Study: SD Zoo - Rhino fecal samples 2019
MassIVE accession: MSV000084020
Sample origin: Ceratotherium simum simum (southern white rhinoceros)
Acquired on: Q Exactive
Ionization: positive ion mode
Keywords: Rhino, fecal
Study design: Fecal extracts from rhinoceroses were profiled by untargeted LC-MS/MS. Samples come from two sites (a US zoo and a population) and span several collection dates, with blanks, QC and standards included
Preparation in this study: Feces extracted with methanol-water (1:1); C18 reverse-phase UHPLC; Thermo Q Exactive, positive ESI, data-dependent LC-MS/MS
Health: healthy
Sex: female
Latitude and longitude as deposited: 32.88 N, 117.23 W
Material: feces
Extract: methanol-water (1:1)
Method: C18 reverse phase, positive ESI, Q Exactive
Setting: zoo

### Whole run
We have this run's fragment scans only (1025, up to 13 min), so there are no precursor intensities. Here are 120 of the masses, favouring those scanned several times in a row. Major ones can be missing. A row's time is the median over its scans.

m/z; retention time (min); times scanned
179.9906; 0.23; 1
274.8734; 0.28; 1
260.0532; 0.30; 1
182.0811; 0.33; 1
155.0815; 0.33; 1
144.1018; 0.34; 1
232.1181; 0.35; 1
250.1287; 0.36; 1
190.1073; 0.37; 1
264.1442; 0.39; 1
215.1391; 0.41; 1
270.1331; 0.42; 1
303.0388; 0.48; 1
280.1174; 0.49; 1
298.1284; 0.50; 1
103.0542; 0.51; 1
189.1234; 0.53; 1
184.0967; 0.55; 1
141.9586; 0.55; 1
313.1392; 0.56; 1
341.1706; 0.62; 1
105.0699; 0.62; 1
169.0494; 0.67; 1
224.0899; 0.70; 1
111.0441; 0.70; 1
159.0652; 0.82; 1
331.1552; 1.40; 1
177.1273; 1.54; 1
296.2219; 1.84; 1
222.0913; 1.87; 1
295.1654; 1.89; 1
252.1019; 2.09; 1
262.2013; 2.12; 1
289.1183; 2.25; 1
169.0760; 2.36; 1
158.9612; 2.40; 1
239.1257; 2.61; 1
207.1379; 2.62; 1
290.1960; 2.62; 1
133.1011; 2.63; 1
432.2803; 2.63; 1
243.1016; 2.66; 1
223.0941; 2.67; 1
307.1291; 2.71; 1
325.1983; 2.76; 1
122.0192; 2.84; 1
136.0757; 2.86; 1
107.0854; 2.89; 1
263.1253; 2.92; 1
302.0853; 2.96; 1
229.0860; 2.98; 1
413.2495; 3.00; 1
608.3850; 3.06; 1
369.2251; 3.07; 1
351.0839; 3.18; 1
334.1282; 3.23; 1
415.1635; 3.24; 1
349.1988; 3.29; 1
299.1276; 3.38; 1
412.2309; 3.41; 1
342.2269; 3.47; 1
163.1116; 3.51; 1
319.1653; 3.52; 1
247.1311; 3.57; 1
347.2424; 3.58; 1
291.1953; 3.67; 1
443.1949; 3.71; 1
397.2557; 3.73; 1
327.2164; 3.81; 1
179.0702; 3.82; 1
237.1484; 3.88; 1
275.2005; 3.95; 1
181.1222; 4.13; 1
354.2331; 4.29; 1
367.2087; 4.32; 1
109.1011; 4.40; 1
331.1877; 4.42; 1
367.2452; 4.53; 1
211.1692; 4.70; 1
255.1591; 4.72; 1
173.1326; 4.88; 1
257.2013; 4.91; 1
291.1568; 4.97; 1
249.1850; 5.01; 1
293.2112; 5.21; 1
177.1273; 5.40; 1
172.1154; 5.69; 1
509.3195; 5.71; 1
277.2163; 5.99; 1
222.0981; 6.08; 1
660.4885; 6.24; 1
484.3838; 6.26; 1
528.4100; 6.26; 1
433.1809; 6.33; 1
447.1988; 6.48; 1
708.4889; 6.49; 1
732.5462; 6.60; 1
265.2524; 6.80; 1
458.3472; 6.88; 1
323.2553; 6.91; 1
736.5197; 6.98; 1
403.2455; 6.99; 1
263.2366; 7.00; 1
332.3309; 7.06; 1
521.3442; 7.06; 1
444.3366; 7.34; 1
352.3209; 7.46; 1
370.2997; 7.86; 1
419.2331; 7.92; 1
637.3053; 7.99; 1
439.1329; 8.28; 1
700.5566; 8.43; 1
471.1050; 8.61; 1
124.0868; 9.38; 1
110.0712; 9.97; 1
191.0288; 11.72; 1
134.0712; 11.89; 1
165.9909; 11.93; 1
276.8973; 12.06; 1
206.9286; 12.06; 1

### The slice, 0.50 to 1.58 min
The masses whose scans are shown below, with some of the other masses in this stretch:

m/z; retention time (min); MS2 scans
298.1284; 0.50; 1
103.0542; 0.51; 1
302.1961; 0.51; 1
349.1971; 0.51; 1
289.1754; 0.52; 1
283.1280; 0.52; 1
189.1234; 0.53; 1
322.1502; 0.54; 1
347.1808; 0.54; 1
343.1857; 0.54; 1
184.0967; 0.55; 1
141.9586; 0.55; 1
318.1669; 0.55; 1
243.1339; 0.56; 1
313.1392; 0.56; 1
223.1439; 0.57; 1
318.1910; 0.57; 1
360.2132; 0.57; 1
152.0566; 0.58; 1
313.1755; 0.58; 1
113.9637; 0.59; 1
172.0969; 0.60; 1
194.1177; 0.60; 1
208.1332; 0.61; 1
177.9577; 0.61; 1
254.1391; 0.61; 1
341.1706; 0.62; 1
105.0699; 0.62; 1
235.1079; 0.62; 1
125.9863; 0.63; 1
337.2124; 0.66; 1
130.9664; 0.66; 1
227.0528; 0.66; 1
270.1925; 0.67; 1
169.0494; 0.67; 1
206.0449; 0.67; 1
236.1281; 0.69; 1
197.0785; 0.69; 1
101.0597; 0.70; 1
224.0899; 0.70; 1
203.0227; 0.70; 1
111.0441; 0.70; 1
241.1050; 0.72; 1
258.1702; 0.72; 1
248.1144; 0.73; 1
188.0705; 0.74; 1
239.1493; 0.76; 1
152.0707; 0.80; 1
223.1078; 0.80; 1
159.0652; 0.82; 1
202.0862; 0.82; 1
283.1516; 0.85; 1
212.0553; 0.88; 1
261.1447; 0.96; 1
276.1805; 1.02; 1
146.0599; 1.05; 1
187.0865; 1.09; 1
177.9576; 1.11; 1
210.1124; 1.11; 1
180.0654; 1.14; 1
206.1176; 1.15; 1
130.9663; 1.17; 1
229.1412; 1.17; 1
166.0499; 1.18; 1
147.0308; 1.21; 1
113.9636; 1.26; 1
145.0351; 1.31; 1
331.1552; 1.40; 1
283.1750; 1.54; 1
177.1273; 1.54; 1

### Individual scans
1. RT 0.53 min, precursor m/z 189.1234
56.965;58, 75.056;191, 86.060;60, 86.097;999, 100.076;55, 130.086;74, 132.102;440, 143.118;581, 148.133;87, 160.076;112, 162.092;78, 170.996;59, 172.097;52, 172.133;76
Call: [M+H]+ of C8H16N2O3; a weak lead is Gly-Ile, CCC(C)C(NC(=O)CN)C(=O)O or something close to it. Estimated probability 0.55. Class: Carboxylic acids and derivatives.
Assigned peaks: 172.097 C8H14NO3+ (NH3 lost); 143.118 C7H15N2O+ (CH2O2 lost); 132.102 C6H14NO2+ (C2H3NO lost); 130.086 C6H12NO2+ (C2H5NO lost); 100.076 C5H10NO+ (C3H7NO2 lost); 86.097 C5H12N+ (C3H5NO3 lost); 86.060 C4H8NO+ (C4H9NO2 lost); 75.056 C2H7N2O+ (C6H10O2 lost)

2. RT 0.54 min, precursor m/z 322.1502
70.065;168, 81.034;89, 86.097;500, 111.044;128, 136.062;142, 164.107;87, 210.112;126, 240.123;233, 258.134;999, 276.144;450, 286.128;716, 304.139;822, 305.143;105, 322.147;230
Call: Likely formula C13H23NO8 ([M+H]+, ion C13H24NO8+). Estimated probability 0.97. Class: Carboxylic acids and derivatives.
Assigned peaks: 322.147 C13H24NO8+ precursor; 304.139 C13H22NO7+ (H2O lost); 286.128 C13H20NO6+ (2 H2O lost); 276.144 C12H22NO6+ (CH2O2 lost); 258.134 C12H20NO5+ (CH2O2 + H2O lost); 240.123 C12H18NO4+; 210.112 C11H16NO3+; 164.107 C10H14NO+; 111.044 C6H7O2+; 86.097 C5H12N+; 81.034 C5H5O+; 70.065 C4H8N+

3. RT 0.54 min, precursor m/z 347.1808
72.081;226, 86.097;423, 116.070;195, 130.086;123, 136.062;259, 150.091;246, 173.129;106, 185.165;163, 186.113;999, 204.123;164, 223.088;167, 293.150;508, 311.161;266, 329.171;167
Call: Likely formula C15H26N2O7 ([M+H]+, ion C15H27N2O7+). Estimated probability 0.74. Class: Carboxylic acids and derivatives.
Assigned peaks: 329.171 C15H25N2O6+ (H2O lost); 311.161 C15H23N2O5+ (2 H2O lost); 293.150 C15H21N2O4+ (3 H2O lost); 204.123 C9H18NO4+ (C6H9NO3 lost); 186.113 C9H16NO3+ (C6H11NO4 lost); 185.165 C10H21N2O+ (C5H6O6 lost); 173.129 C8H17N2O2+ (C7H10O5 lost); 150.091 C9H12NO+ (C6H15NO6 lost); 130.086 C6H12NO2+; 116.070 C5H10NO2+; 86.097 C5H12N+; 72.081 C4H10N+

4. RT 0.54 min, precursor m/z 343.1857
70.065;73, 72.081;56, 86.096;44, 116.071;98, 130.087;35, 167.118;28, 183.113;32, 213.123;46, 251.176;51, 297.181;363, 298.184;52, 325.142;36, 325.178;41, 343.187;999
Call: Tentative composition C16H27N2O6+. Estimated probability 0.78.
Assigned peaks: 343.187 C16H27N2O6+ precursor; 297.181 C15H25N2O4+ (CH2O2 lost); 251.176 C14H23N2O2+ (C2H4O4 lost); 213.123 C10H17N2O3+ (C6H10O3 lost); 183.113 C9H15N2O2+ (C7H12O4 lost); 167.118 C9H15N2O+ (C7H12O5 lost); 130.087 C6H12NO2+; 116.071 C5H10NO2+; 86.096 C5H12N+; 72.081 C4H10N+; 70.065 C4H8N+

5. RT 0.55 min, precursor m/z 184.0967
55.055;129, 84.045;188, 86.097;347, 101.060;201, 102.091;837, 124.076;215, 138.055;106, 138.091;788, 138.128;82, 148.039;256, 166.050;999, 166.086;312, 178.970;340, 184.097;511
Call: Ion formula C9H14NO3+; adduct and structure open. Estimated probability 0.99.
Assigned peaks: 184.097 C9H14NO3+ precursor; 166.086 C9H12NO2+ (H2O lost); 138.091 C8H12NO+ (CH2O2 lost); 138.055 C7H8NO2+ (C2H6O lost); 124.076 C7H10NO+ (C2H4O2 lost); 102.091 C5H12NO+ (C4H2O2 lost); 101.060 C5H9O2+ (C4H5NO lost); 86.097 C5H12N+ (C4H2O3 lost); 84.045 C4H6NO+ (C5H8O2 lost); 55.055 C4H7+ (C5H7NO3 lost)

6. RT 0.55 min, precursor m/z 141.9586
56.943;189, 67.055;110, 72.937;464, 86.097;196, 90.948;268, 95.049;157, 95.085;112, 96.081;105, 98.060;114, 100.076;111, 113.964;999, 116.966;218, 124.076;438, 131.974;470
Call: Likely iron adduct ion: FeC3H4NO2+. Estimated probability 0.90.

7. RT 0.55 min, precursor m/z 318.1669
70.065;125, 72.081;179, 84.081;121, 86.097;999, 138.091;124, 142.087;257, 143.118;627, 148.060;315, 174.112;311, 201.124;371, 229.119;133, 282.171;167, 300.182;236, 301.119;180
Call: Low-mass fragments fit 174.112 C8H16NO3+, 148.060 C5H10NO4+, 143.118 C7H15N2O+, 142.087 C7H12NO2+, 138.091 C8H12NO+, 86.097 C5H12N+, 84.081 C5H10N+, 72.081 C4H10N+, 70.065 C4H8N+. Commonly read as 86.097 (leucine or isoleucine immonium), though other structures fit.

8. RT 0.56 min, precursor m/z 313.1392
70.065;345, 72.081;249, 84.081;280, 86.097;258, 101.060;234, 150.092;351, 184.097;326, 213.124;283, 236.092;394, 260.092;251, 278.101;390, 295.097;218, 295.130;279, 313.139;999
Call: Likely formula C14H20N2O6 ([M+H]+, ion C14H21N2O6+). Estimated probability 0.84.
Chance of each structure for C14H20N2O6 [M+H]+: O=C(O)CCC(=O)NCCCC(NCc1ccco1)C(=O)O (in silico): 0.13; C#CCCC(=O)NCCCC(NC(=O)CCC(=O)O)C(=O)O (in silico): 0.04; something else: 0.83
Assigned peaks: 313.139 C14H21N2O6+ precursor; 295.130 C14H19N2O5+ (H2O lost); 260.092 C14H14NO4+ (2 H2O + NH3 lost); 236.092 C12H14NO4+ (C2H7NO2 lost); 213.124 C10H17N2O3+ (C4H4O3 lost); 184.097 C9H14NO3+ (C5H7NO3 lost); 150.092 C9H12NO+ (C5H9NO5 lost); 101.060 C5H9O2+; 86.097 C5H12N+; 84.081 C5H10N+; 72.081 C4H10N+; 70.065 C4H8N+

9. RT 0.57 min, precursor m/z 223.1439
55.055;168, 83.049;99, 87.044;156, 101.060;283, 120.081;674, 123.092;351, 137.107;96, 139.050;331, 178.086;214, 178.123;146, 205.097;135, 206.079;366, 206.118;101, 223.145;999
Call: Ion formula C12H19N2O2+; adduct and structure open. This scan alone may not settle the call. Estimated probability 0.95.
Assigned peaks: 223.145 C12H19N2O2+ precursor; 206.118 C12H16NO2+ (NH3 lost); 178.123 C11H16NO+ (CH3NO lost); 178.086 C10H12NO2+ (C2H7N lost); 139.050 C6H7N2O2+ (C6H12 lost); 137.107 C8H13N2+ (C4H6O2 lost); 123.092 C7H11N2+ (C5H8O2 lost); 120.081 C8H10N+ (C4H9NO2 lost); 101.060 C5H9O2+ (C7H10N2 lost); 87.044 C4H7O2+ (C8H12N2 lost); 83.049 C5H7O+ (C7H12N2O lost); 55.055 C4H7+ (C8H12N2O2 lost)

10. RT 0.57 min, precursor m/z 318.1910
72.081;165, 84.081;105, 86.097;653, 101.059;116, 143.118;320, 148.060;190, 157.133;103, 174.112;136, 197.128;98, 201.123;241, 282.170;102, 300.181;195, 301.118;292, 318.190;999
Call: Tentative composition C15H28NO6+. This scan alone may not settle the call. Estimated probability 0.82.
Chance of each structure for C15H27NO6 [M+H]+: CC(C)C(O)(C(=O)OCC1CC[N+]2([O-])CCC(O)C12)C(C)O: 0.17; CC(C)C(O)(C(=O)OC1CC[N+]2([O-])CCC(CO)C12)C(C)O: 0.11; something else: 0.72
Assigned peaks: 318.190 C15H28NO6+ precursor; 300.181 C15H26NO5+ (H2O lost); 282.170 C15H24NO4+ (2 H2O lost); 174.112 C8H16NO3+ (C7H12O3 lost); 148.060 C5H10NO4+ (C10H18O2 lost); 101.059 C5H9O2+; 86.097 C5H12N+; 84.081 C5H10N+; 72.081 C4H10N+

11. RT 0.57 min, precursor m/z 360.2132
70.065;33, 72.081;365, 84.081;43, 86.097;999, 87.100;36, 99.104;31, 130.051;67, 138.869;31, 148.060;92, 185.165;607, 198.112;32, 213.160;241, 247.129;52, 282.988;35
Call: Likely formula C16H29N3O6 ([M+H]+, ion C16H30N3O6+). Estimated probability 0.97. Class: Polypeptides.
Chance of each structure for C16H29N3O6 [M+H]+: Ile-Val-Glu, CCC(C)C(N)C(=O)NC(C(=O)NC(CCC(=O)O)C(=O)O)C(C)C: 0.48; Leu-Val-Glu, CC(C)CC(N)C(=O)NC(C(=O)NC(CCC(=O)O)C(=O)O)C(C)C: 0.06; Val-Ile-Glu, CCC(C)C(NC(=O)C(N)C(C)C)C(=O)NC(CCC(=O)O)C(=O)O: 0.04; something else: 0.42
Assigned peaks: 247.129 C10H19N2O5+ (C6H11NO lost); 213.160 C11H21N2O2+ (C5H9NO4 lost); 185.165 C10H21N2O+ (C6H9NO5 lost); 148.060 C5H10NO4+; 130.051 C5H8NO3+; 86.097 C5H12N+; 84.081 C5H10N+; 72.081 C4H10N+

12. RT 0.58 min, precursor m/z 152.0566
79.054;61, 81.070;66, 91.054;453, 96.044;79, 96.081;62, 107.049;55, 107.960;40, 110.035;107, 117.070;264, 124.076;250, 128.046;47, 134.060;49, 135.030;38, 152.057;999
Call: Ion formula C5H6N5O+; adduct and structure open.

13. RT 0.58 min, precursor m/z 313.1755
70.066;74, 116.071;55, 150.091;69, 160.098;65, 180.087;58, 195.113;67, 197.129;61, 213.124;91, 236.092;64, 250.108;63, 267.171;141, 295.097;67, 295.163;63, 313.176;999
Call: Likely formula C15H24N2O5 ([M+H]+, ion C15H25N2O5+). Estimated probability 0.81.
Chance of each structure for C15H24N2O5 [M+H]+: CC(C)(C)OC(=O)N1CCCC1C(=O)N1CCCC1C(=O)O: 0.16; CC(C)(C)OC(=O)N1CCC2(CC1)CC(=O)NCC2C(=O)O: 0.03; something else: 0.81
Assigned peaks: 313.176 C15H25N2O5+ precursor; 267.171 C14H23N2O3+ (CH2O2 lost); 250.108 C13H16NO4+; 236.092 C12H14NO4+; 213.124 C10H17N2O3+ (C5H8O2 lost); 197.129 C10H17N2O2+ (C5H8O3 lost); 195.113 C10H15N2O2+ (C5H10O3 lost); 180.087 C6H14NO5+ (C9H11N lost); 160.098 C7H14NO3+ (C8H11NO2 lost); 150.091 C9H12NO+ (C6H13NO4 lost); 116.071 C5H10NO2+ (C10H15NO3 lost); 70.066 C4H8N+

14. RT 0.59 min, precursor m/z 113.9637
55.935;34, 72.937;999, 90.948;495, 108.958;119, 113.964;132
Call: Likely iron adduct ion: FeC2H4NO+. Estimated probability 0.97.

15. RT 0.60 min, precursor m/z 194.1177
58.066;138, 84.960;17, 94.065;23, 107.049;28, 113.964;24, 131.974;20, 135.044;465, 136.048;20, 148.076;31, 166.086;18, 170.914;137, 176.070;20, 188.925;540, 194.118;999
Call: Ion formula C11H16NO2+; adduct and structure open.

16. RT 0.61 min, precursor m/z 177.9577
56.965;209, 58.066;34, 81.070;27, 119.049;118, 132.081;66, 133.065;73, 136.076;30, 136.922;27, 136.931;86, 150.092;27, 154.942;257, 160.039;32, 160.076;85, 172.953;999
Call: Likely inorganic or metal-containing ion. Estimated probability 0.80.

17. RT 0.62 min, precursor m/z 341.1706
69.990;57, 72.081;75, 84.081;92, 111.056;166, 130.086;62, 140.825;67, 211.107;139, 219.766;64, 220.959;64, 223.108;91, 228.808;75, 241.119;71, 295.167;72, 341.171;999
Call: Likely formula C16H24N2O6 ([M+H]+, ion C16H25N2O6+). Estimated probability 0.86.
Chance of each structure for C16H24N2O6 [M+H]+: Pirisudanol, Cc1ncc(COC(=O)CCC(=O)OCCN(C)C)c(CO)c1O: 0.28; something else: 0.72
Assigned peaks: 341.171 C16H25N2O6+ precursor; 241.119 C11H17N2O4+ (C5H8O2 lost); 223.108 C11H15N2O3+ (C5H10O3 lost); 130.086 C6H12NO2+; 111.056 C5H7N2O+; 84.081 C5H10N+; 72.081 C4H10N+

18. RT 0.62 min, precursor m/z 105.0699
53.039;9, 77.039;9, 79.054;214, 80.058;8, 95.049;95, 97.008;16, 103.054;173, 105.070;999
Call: Ion formula C8H9+; adduct and structure open.

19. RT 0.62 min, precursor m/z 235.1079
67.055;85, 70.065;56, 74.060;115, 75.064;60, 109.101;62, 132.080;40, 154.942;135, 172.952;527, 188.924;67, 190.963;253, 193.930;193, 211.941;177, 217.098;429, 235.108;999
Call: Tentative composition C12H15N2O3+. This scan alone may not settle the call.

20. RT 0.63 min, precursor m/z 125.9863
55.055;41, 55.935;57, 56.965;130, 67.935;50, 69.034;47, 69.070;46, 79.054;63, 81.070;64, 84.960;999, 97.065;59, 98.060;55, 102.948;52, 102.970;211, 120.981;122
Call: Likely calcium adduct ion: CaC3H4NO2+. Estimated probability 0.65.

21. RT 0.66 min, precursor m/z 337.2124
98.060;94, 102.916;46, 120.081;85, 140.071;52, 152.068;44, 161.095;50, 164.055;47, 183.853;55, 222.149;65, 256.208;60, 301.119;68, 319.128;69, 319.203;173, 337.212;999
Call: Tentative composition C18H29N2O4+. Estimated probability 0.79.
Assigned peaks: 337.212 C18H29N2O4+ precursor; 319.203 C18H27N2O3+ (H2O lost); 222.149 C13H20NO2+ (C5H9NO2 lost); 161.095 C11H13O+ (C7H16N2O3 lost); 140.071 C7H10NO2+ (C11H19NO2 lost); 120.081 C8H10N+; 98.060 C5H8NO+

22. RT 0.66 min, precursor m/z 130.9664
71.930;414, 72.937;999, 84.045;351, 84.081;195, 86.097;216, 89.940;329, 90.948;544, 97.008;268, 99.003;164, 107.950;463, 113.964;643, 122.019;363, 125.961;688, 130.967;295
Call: Likely inorganic or metal-containing ion. Estimated probability 0.80.

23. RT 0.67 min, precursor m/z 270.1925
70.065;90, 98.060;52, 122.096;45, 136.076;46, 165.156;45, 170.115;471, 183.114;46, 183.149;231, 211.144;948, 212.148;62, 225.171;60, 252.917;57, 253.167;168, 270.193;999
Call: Likely formula C12H23N5O2 ([M+H]+, ion C12H24N5O2+). Estimated probability 0.93. Class: Carboxylic acids and derivatives.
Chance of each structure for C12H23N5O2 [M+H]+: cyclo(L-Leu-Arg), CC(C)CC1NC(=O)C(CCCNC(=N)N)NC1=O: 0.36; CCC(C)C1NC(=O)C(CCCNC(=N)N)NC1=O (in silico): 0.08; something else: 0.56
Assigned peaks: 270.193 C12H24N5O2+ precursor; 253.167 C12H21N4O2+ (NH3 lost); 225.171 C11H21N4O+ (CH3NO lost); 211.144 C11H19N2O2+ (CH5N3 lost); 183.149 C10H19N2O+ (C2H5N3O lost); 183.114 C9H15N2O2+ (C3H9N3 lost); 136.076 C8H10NO+ (C4H14N4O lost); 122.096 C8H12N+ (C4H12N4O2 lost); 98.060 C5H8NO+ (C7H16N4O lost); 70.065 C4H8N+

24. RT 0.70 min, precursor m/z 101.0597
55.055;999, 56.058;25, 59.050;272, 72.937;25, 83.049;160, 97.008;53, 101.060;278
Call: Ion formula C5H9O2+; adduct and structure open. Estimated probability 1.00. Class: Lactones.
Assigned peaks: 101.060 C5H9O2+ precursor; 83.049 C5H7O+ (H2O lost); 59.050 C3H7O+ (C2H2O lost); 55.055 C4H7+ (CH2O2 lost)

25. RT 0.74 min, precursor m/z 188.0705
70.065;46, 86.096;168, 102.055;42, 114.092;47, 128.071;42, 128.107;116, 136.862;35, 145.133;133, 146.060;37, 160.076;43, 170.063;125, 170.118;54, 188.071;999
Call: Tentative composition C11H10NO2+.

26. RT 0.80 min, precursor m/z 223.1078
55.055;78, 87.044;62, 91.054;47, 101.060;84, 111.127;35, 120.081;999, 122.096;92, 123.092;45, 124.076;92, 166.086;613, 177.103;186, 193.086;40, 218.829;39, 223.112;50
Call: [M+H]+ of C11H14N2O3: Glycyl-phenylalanine, NCC(=O)NC(Cc1ccccc1)C(=O)O, or an isomer much like it. Estimated probability 0.90. Class: Carboxylic acids and derivatives.
Assigned peaks: 177.103 C10H13N2O+ (CH2O2 lost); 166.086 C9H12NO2+ (C2H3NO lost); 124.076 C7H10NO+ (C4H5NO2 lost); 123.092 C7H11N2+ (C4H4O3 lost); 122.096 C8H12N+ (C3H3NO3 lost); 120.081 C8H10N+ (C3H5NO3 lost); 101.060 C5H9O2+ (C6H6N2O lost); 91.054 C7H7+ (C4H8N2O3 lost); 87.044 C4H7O2+ (C7H8N2O lost); 55.055 C4H7+ (C7H8N2O3 lost)

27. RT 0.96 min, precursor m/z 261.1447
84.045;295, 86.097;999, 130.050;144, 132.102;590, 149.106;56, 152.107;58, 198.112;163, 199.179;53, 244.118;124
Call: Neutral formula C11H20N2O5 ([M+H]+); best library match gamma-Glutamylleucine, SMILES CC(C)CC(N=C(O)CCC(N)C(=O)O)C(=O)O. No standard was run, so an isomer is possible. Belongs to Organic acids and derivatives > Carboxylic acids and derivatives.
Assigned peaks: 244.118 C11H18NO5+ (NH3 lost); 198.112 C10H16NO3+ (CH5NO2 lost); 152.107 C9H14NO+ (C2H7NO4 lost); 132.102 C6H14NO2+ (C5H7NO3 lost); 130.050 C5H8NO3+ (C6H13NO2 lost); 86.097 C5H12N+ (C6H9NO5 lost); 84.045 C4H6NO+ (C7H15NO4 lost)

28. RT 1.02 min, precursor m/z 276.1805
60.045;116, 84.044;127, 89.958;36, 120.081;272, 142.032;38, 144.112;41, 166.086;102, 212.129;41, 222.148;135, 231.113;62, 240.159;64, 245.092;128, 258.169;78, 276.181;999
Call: Tentative composition C13H26NO5+. Estimated probability 0.79.
Assigned peaks: 276.181 C13H26NO5+ precursor; 240.159 C13H22NO3+ (2 H2O lost); 222.148 C13H20NO2+ (3 H2O lost); 212.129 C11H18NO3+; 120.081 C8H10N+; 84.044 C4H6NO+ (C9H20O4 lost); 60.045 C2H6NO+

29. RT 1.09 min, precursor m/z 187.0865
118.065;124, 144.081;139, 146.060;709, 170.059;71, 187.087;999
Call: Ion formula C11H11N2O+; adduct and structure open. Estimated probability 1.00.
Assigned peaks: 187.087 C11H11N2O+ precursor; 170.059 C11H8NO+ (NH3 lost); 146.060 C9H8NO+ (C2H3N lost); 144.081 C10H10N+ (HNCO lost); 118.065 C8H8N+ (C3H3NO lost)

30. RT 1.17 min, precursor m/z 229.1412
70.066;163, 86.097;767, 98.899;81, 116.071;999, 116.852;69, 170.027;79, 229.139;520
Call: Low-mass fragments fit 86.097 C5H12N+, 70.066 C4H8N+. Commonly read as 86.097 (leucine or isoleucine immonium), 70.066 (proline immonium), though other structures fit.

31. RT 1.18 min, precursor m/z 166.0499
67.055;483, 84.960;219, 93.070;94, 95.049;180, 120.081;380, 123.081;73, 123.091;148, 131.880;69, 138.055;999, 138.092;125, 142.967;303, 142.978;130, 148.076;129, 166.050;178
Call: Ion formula C8H8NO3+; adduct and structure open. Estimated probability 0.98.
Assigned peaks: 166.050 C8H8NO3+ precursor; 138.055 C7H8NO2+ (CO lost); 95.049 C6H7O+ (C2HNO2 lost); 67.055 C5H7+ (C3HNO3 lost)

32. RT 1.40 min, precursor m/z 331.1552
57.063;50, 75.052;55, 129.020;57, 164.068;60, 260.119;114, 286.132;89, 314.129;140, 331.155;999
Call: Tentative composition C20H19N4O+. Estimated probability 0.51.
Assigned peaks: 331.155 C20H19N4O+ precursor; 314.129 C20H16N3O+ (NH3 lost); 260.119 C17H14N3+ (C3H5NO lost); 164.068 C7H8N4O+•

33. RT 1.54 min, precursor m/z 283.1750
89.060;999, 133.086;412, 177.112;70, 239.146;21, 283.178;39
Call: Likely Hexaethylene glycol, OCCOCCOCCOCCOCCOCCO (C12H26O7, [M+H]+). Estimated probability 0.83. Class: Organooxygen compounds.
Chance of each structure for C12H26O7 [M+H]+: Hexaethylene glycol, OCCOCCOCCOCCOCCOCCO: 0.83; something else: 0.17
Assigned peaks: 283.178 C12H27O7+ precursor; 177.112 C8H17O4+ from *CCOCCOCCOCCO; 133.086 C6H13O3+ from *CCOCCOCCO; 89.060 C4H9O2+ from *CCOCCO

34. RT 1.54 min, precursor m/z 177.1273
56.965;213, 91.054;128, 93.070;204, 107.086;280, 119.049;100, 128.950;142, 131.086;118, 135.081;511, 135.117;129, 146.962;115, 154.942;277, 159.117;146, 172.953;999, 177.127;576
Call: Tentative composition C12H17O+.

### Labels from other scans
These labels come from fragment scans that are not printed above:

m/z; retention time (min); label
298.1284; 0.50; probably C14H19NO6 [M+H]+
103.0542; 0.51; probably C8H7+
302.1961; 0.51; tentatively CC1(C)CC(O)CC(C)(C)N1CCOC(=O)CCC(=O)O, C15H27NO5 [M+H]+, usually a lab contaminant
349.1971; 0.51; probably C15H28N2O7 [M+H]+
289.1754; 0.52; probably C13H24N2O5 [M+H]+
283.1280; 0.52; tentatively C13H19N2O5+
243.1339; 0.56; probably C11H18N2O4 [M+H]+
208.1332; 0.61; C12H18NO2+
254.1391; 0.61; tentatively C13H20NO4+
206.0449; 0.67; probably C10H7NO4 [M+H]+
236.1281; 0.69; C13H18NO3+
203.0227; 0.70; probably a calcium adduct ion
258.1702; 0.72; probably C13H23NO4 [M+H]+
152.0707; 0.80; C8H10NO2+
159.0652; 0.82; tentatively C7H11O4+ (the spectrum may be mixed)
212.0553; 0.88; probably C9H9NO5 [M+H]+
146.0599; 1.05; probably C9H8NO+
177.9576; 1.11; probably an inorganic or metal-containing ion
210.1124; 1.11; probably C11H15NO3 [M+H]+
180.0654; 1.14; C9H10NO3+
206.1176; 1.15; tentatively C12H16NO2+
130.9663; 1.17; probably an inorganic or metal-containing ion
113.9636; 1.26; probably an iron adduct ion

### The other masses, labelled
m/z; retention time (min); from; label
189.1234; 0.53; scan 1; tentatively Gly-Ile or an isomer, C8H16N2O3 [M+H]+
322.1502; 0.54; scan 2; probably C13H23NO8 [M+H]+
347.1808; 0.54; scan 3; probably C15H26N2O7 [M+H]+
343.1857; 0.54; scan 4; tentatively C16H27N2O6+
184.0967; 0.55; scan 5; C9H14NO3+
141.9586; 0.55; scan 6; probably an iron adduct ion
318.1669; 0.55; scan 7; no label
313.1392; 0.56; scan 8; probably C14H20N2O6 [M+H]+
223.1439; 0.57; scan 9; probably C12H19N2O2+
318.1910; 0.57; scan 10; tentatively C15H28NO6+
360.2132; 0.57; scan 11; probably C16H29N3O6 [M+H]+
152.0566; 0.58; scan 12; probably C5H6N5O+
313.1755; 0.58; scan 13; probably C15H24N2O5 [M+H]+
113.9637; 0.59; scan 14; probably an iron adduct ion
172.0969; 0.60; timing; probably [M+H-NH3]+ of the molecule that gives 189.1234 (tentatively Gly-Ile or an isomer)
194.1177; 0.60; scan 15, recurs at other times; probably C11H16NO2+ (perhaps background, or a peak's tail)
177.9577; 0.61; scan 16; probably an inorganic or metal-containing ion
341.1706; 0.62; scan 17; probably C16H24N2O6 [M+H]+
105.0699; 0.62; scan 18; probably C8H9+
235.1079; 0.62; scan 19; tentatively C12H15N2O3+
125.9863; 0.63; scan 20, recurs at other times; probably a calcium adduct ion (perhaps background, or a peak's tail)
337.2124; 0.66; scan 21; tentatively C18H29N2O4+
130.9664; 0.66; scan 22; probably an inorganic or metal-containing ion
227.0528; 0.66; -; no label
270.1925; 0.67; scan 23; probably C12H23N5O2 [M+H]+
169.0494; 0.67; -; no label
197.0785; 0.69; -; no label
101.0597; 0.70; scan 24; C5H9O2+
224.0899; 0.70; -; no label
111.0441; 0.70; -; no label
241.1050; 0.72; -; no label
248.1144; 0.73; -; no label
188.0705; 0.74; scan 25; tentatively C11H10NO2+
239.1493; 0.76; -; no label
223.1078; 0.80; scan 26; Glycyl-phenylalanine or an isomer, C11H14N2O3 [M+H]+
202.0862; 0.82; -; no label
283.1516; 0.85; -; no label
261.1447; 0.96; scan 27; putatively gamma-Glutamylleucine or an isomer, C11H20N2O5 [M+H]+
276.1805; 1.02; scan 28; tentatively C13H26NO5+
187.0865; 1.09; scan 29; C11H11N2O+
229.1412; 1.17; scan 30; no label
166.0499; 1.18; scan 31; C8H8NO3+
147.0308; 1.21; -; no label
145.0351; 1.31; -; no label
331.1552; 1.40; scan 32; tentatively C20H19N4O+
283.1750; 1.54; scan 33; likely Hexaethylene glycol, C12H26O7 [M+H]+, usually a lab contaminant
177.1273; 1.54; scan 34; tentatively C12H17O+

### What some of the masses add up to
- At 0.53 min, 2 masses probably come from one molecule, tentatively Gly-Ile or an isomer (C8H16N2O3): 189.1234 [M+H]+ and 172.0969 [M+H-NH3]+.